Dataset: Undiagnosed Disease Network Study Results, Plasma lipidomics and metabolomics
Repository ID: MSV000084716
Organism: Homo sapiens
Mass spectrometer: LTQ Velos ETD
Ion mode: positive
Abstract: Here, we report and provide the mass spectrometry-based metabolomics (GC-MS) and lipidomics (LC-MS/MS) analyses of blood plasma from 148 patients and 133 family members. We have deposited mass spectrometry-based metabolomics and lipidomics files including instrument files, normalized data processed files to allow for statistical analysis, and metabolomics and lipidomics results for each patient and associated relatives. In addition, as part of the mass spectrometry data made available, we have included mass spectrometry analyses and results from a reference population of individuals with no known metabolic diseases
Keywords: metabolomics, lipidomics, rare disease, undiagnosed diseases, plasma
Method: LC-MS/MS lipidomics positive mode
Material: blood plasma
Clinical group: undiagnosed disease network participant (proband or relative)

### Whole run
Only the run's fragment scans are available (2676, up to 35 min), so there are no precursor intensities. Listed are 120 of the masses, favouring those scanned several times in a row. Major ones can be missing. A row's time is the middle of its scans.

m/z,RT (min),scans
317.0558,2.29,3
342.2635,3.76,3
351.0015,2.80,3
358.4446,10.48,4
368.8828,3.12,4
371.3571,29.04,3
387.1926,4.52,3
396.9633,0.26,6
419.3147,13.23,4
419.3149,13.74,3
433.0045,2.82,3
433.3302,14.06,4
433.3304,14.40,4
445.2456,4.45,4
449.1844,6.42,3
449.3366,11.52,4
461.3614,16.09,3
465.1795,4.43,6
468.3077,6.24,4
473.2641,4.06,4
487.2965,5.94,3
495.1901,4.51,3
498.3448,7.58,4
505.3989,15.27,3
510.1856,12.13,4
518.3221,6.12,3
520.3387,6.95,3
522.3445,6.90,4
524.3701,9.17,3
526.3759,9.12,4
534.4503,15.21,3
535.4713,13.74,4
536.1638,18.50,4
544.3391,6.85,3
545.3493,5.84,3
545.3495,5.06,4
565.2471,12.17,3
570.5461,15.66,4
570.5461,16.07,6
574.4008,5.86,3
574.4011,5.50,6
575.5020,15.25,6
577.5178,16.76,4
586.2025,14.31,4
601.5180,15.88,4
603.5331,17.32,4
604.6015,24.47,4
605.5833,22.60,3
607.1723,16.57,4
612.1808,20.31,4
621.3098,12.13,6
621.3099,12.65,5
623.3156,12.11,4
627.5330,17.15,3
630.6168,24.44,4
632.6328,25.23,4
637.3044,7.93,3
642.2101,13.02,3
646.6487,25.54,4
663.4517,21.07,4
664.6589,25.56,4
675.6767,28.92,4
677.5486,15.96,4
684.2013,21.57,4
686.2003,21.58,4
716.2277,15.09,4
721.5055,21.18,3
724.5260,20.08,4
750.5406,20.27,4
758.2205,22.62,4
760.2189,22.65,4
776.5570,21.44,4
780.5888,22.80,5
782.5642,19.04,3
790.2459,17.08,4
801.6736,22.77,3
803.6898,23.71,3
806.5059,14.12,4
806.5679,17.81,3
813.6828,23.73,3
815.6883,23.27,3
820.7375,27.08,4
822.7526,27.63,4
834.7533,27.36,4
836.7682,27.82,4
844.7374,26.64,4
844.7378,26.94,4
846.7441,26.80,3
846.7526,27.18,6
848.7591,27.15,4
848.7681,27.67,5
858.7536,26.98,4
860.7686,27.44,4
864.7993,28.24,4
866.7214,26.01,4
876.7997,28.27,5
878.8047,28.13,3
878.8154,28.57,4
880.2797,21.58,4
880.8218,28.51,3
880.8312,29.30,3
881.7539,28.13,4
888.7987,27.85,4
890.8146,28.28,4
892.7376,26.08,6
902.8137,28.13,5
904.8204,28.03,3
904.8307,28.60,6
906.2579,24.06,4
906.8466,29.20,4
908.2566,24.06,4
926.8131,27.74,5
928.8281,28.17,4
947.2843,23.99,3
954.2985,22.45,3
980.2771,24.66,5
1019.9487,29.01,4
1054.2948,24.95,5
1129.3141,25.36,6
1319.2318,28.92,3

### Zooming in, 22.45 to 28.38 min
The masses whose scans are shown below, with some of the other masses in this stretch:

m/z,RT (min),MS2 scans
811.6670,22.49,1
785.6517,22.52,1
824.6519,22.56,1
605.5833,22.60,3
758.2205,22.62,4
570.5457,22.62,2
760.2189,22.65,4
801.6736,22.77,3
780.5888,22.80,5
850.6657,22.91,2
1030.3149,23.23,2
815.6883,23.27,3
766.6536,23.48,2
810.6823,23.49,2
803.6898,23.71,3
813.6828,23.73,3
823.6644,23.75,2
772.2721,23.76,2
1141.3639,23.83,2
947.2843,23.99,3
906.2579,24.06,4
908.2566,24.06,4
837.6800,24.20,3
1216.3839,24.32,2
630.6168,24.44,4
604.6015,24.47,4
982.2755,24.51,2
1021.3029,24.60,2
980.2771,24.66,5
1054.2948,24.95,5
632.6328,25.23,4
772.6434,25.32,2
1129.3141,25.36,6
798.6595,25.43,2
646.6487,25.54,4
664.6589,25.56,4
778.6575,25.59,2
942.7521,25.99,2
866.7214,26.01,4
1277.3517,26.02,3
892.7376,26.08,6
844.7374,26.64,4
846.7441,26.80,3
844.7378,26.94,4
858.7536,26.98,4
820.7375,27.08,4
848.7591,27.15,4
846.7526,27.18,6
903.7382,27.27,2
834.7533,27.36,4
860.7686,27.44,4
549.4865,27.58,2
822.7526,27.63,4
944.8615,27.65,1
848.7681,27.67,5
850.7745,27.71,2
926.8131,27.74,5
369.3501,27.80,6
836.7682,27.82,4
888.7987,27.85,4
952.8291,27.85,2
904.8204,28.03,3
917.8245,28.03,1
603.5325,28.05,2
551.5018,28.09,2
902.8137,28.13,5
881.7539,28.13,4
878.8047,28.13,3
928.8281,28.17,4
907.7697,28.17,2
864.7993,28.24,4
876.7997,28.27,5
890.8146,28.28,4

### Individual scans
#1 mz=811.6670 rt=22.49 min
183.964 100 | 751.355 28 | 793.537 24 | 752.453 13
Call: Best ion formula, uncertain: C47H92N2O6P+. This scan alone may not settle the call. Much of the strong signal is not assigned to this ion.

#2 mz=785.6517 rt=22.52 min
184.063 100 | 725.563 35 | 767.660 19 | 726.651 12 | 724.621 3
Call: Tentatively the lipid SM 40:2;O2 (C45H89N2O6P, [M+H]+). Estimated probability 0.59.
Annotated peaks:
- 184.063 C11H8N2O+•
- 726.651 C44H89NO4P+ (CHNO2 lost)

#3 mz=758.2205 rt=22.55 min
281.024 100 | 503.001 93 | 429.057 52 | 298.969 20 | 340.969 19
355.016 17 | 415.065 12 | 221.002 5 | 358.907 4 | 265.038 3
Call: Reads as siloxane background ion. This scan alone may not settle the call. Estimated probability 0.93.

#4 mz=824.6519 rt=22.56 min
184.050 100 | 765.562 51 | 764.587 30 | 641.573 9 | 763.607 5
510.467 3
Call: Best ion formula, uncertain: C48H91NO7P+. This scan alone may not settle the call. Estimated probability 0.80.

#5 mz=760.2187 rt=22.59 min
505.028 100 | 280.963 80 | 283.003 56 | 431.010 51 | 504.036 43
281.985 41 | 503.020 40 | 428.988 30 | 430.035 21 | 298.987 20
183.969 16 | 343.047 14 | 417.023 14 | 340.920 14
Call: Reads as siloxane background ion. This scan alone may not settle the call. Estimated probability 0.93.

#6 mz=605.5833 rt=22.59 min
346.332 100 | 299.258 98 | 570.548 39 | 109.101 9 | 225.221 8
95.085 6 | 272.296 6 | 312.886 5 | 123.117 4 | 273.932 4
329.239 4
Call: Losses from the precursor: H2O + NH3 to 570.548. Fragments with one fitting formula: 109.101 C8H13+, 95.085 C7H11+.

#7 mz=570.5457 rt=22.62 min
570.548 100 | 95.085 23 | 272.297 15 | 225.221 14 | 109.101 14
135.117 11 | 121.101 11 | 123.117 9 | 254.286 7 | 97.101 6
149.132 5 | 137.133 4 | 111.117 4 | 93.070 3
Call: Best ion formula, uncertain: C35H72NO4+. This scan alone may not settle the call. Estimated probability 0.71.
Annotated peaks:
- 93.070 C7H9+
- 95.085 C7H11+
- 97.101 C7H13+
- 109.101 C8H13+
- 111.117 C8H15+
- 121.101 C9H13+
- 123.117 C9H15+
- 135.117 C10H15+
- 137.133 C10H17+
- 149.132 C11H17+
- 225.221 C15H29O+
- 570.548 C35H72NO4+ precursor

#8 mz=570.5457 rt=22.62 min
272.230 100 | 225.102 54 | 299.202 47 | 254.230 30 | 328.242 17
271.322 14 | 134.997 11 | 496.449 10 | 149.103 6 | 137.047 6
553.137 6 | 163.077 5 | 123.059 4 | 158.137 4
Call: Best ion formula, uncertain: C35H72NO4+. This scan alone may not settle the call. Much of the strong signal is not assigned to this ion.

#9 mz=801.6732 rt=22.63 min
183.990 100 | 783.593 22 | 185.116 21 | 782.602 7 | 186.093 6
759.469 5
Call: Best ion formula, uncertain: C46H92N2O6P+. What was isolated is the M+2 isotope of that ion.

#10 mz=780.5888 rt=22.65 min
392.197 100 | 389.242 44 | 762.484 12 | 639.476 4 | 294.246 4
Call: Ion formula C45H83NO7P+; adduct and structure open. Estimated probability 0.96. Class: Glycerophospholipids. This scan alone may not settle the call.
Annotated peaks:
- 639.476 C37H68O6P+ (C8H15NO lost)

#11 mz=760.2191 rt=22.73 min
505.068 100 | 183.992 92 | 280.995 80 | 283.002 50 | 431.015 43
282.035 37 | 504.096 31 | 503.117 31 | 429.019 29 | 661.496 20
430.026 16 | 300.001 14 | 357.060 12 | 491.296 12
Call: Reads as siloxane background ion. This scan alone may not settle the call. Estimated probability 0.93.

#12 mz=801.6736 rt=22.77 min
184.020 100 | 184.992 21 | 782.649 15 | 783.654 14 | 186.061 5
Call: Best ion formula, uncertain: C46H92N2O6P+. What was isolated is the M+2 isotope of that ion.

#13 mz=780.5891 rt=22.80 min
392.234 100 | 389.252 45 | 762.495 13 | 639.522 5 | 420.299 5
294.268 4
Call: Tentatively the lipid PE 40:3 (C45H84NO8P, [M+H-H2O]+). This scan alone may not settle the call. Estimated probability 0.64.
Annotated peaks:
- 392.234 C22H35NO3P+

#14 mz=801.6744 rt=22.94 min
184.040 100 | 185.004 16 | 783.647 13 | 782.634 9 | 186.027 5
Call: Tentatively the lipid SM 41:2;O2 (C46H91N2O6P, [M+H]+). What was isolated is the M+2 isotope of that ion. Estimated probability 0.64.

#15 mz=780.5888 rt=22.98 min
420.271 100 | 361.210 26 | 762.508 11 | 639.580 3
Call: Best ion formula, uncertain: C45H83NO7P+. This scan alone may not settle the call.

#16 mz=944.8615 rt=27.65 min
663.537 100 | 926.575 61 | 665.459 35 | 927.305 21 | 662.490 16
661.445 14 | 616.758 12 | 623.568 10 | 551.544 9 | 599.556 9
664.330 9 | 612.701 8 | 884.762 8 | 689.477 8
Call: Best ion formula, uncertain: C60H114NO6+.

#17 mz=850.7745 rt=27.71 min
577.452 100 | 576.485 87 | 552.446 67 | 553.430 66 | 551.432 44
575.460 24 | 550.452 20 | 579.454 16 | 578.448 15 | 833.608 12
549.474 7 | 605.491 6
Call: Best ion formula, uncertain: C53H102NO6+. What was isolated is the M+2 isotope of that ion.

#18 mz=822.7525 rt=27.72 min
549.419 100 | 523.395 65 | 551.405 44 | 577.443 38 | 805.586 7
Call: Ion formula C51H100NO6+; adduct and structure open. This scan alone may not settle the call. Much of the strong signal is not assigned to this ion.

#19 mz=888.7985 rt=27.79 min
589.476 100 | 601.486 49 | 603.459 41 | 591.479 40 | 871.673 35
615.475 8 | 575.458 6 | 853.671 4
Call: Best ion formula, uncertain: C56H106NO6+. This scan alone may not settle the call. Much of the strong signal is not assigned to this ion.

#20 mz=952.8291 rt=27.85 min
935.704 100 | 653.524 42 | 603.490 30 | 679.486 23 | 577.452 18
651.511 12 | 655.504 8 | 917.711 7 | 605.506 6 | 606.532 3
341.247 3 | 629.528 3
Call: Ion formula C61H110NO6+; adduct and structure open. This scan alone may not settle the call. Much of the strong signal is not assigned to this ion.

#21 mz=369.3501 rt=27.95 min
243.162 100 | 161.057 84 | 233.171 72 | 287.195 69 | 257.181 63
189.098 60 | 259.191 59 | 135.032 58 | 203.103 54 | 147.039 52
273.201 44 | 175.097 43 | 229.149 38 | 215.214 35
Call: Ion formula C27H45+; adduct and structure open. This scan alone may not settle the call. Much of the strong signal is not assigned to this ion.

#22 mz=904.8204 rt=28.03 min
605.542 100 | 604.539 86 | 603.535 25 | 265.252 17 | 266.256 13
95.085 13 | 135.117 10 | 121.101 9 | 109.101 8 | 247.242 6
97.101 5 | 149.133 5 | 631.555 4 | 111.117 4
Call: Ion formula C57H108NO6+; adduct and structure open. What was isolated is the M+2 isotope of that ion.

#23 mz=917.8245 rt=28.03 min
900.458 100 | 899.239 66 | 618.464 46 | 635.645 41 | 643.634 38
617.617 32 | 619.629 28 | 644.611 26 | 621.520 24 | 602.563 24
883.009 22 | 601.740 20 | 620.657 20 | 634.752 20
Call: Best ion formula, uncertain: C57H109N2O6+. Another ion of the same compound would help confirm this. Much of the strong signal is not assigned to this ion.

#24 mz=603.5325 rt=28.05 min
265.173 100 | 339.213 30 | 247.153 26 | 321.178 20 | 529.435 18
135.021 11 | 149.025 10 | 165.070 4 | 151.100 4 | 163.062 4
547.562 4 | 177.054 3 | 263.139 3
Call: Best ion formula, uncertain: C39H71O4+. This scan alone may not settle the call. Much of the strong signal is not assigned to this ion.

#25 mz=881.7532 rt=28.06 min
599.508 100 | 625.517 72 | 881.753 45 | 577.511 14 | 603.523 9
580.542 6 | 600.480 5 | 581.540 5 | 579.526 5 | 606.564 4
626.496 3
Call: Ion formula C55H102NaO6+; adduct and structure open. This scan alone may not settle the call.

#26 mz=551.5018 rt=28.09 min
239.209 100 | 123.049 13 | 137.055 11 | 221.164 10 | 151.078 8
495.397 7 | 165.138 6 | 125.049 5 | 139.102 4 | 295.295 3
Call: Ion formula C35H67O4+; adduct and structure open. This scan alone may not settle the call. Much of the strong signal is not assigned to this ion.

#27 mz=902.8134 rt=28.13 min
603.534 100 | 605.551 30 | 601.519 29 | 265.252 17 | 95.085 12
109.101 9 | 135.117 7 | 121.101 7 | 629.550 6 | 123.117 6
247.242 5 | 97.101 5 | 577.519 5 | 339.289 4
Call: triacylglycerol; TG 54:3; C57H104O6; [M+NH4]+.
Annotated peaks:
- 95.085 C7H11+
- 97.101 C7H13+
- 109.101 C8H13+
- 121.101 C9H13+
- 123.117 C9H15+
- 135.117 C10H15+
- 247.242 C18H31+
- 265.252 C18H33O+
- 339.289 C21H39O3+
- 577.519 C37H69O4+
- 601.519 C39H69O4+
- 603.534 C39H71O4+
- 605.551 C39H73O4+
- 629.550 C41H73O4+

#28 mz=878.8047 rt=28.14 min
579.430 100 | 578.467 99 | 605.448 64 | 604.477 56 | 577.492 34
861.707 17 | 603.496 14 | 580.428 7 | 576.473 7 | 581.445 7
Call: Best ion formula, uncertain: C55H106NO6+. What was isolated is the M+2 isotope of that ion.

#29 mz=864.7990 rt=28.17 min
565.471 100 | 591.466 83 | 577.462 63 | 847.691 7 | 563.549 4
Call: Ion formula C54H106NO6+; adduct and structure open. This scan alone may not settle the call. Much of the strong signal is not assigned to this ion.

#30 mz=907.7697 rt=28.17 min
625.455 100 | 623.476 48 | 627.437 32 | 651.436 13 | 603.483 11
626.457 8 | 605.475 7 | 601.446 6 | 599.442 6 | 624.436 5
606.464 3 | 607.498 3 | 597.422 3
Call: Appears at about the same time as scan 27, and together they fit one molecule, C57H104O6, as [M+NH4]+ there and [M+Na]+ here. So this ion is probably C57H104NaO6+.

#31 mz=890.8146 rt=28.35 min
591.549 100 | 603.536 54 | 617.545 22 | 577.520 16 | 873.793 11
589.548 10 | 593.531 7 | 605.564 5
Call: Best ion formula, uncertain: C56H108NO6+.

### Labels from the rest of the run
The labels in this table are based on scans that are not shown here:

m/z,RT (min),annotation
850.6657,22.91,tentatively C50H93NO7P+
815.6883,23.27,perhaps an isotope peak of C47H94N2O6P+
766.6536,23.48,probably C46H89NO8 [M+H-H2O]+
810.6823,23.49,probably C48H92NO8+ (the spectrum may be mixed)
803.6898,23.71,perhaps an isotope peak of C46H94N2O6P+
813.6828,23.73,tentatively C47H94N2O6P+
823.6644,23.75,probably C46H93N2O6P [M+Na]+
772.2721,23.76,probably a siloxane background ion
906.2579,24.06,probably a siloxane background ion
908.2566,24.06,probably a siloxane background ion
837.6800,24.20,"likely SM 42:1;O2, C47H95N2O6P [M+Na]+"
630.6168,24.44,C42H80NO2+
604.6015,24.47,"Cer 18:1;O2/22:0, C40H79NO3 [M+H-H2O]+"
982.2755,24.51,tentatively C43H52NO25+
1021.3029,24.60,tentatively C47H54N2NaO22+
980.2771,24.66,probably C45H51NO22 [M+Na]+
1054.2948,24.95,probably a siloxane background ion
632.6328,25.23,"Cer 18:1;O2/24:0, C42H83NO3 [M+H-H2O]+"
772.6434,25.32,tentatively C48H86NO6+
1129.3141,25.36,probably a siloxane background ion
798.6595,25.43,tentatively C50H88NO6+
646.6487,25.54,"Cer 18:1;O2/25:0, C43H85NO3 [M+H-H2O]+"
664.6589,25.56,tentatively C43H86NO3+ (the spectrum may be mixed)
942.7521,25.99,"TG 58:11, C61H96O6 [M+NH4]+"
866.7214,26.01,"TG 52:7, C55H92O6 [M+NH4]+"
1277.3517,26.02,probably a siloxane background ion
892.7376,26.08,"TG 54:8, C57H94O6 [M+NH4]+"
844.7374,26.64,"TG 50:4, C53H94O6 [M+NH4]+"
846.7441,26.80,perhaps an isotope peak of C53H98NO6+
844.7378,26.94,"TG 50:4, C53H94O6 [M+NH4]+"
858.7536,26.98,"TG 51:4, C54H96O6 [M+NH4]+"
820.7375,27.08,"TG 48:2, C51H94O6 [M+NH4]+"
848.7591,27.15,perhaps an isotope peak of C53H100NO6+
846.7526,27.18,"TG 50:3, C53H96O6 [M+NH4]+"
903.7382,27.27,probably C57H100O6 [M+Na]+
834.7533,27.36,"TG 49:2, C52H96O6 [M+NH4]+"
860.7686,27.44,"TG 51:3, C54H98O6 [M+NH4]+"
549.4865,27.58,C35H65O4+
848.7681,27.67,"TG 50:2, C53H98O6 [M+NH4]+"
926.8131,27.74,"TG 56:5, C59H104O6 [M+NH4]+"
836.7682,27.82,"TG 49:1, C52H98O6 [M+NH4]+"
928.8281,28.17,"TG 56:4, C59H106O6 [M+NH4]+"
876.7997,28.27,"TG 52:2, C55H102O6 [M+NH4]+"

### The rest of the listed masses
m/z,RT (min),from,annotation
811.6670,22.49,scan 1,tentatively C47H92N2O6P+ (the spectrum may be mixed)
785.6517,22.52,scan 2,"tentatively SM 40:2;O2, C45H89N2O6P [M+H]+"
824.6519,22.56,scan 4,tentatively C48H91NO7P+
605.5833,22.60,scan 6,unlabelled
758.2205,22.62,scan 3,probably a siloxane background ion
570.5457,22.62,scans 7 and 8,tentatively C35H72NO4+
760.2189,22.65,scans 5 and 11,probably a siloxane background ion
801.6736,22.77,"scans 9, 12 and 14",perhaps an isotope peak of C46H92N2O6P+
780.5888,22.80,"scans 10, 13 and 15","tentatively PE 40:3, C45H84NO8P [M+H-H2O]+"
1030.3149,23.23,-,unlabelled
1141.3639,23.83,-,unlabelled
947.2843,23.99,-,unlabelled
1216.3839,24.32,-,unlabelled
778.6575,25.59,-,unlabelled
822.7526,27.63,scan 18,probably C51H100NO6+ (the spectrum may be mixed)
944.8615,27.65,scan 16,tentatively C60H114NO6+
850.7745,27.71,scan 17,perhaps an isotope peak of C53H102NO6+
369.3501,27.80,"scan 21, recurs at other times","probably C27H45+ (the spectrum may be mixed) (perhaps background, or a peak's tail)"
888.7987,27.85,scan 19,tentatively C56H106NO6+ (the spectrum may be mixed)
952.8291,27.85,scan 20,probably C61H110NO6+ (the spectrum may be mixed)
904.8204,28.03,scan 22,perhaps an isotope peak of C57H108NO6+
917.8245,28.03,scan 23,tentatively C57H109N2O6+ (the spectrum may be mixed)
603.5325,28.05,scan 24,tentatively C39H71O4+ (the spectrum may be mixed)
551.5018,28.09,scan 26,probably C35H67O4+ (the spectrum may be mixed)
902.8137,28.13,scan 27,"TG 54:3, C57H104O6 [M+NH4]+"
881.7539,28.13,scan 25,probably C55H102NaO6+
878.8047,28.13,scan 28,perhaps an isotope peak of C55H106NO6+
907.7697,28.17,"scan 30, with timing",probably [M+Na]+ of the molecule that gives 902.8137 (TG 54:3)
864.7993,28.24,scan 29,probably C54H106NO6+ (the spectrum may be mixed)
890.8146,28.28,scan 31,tentatively C56H108NO6+

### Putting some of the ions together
- At 28.13 min, 2 masses probably come from one molecule, TG 54:3 (C57H104O6): 902.8137 [M+NH4]+ and 907.7697 [M+Na]+.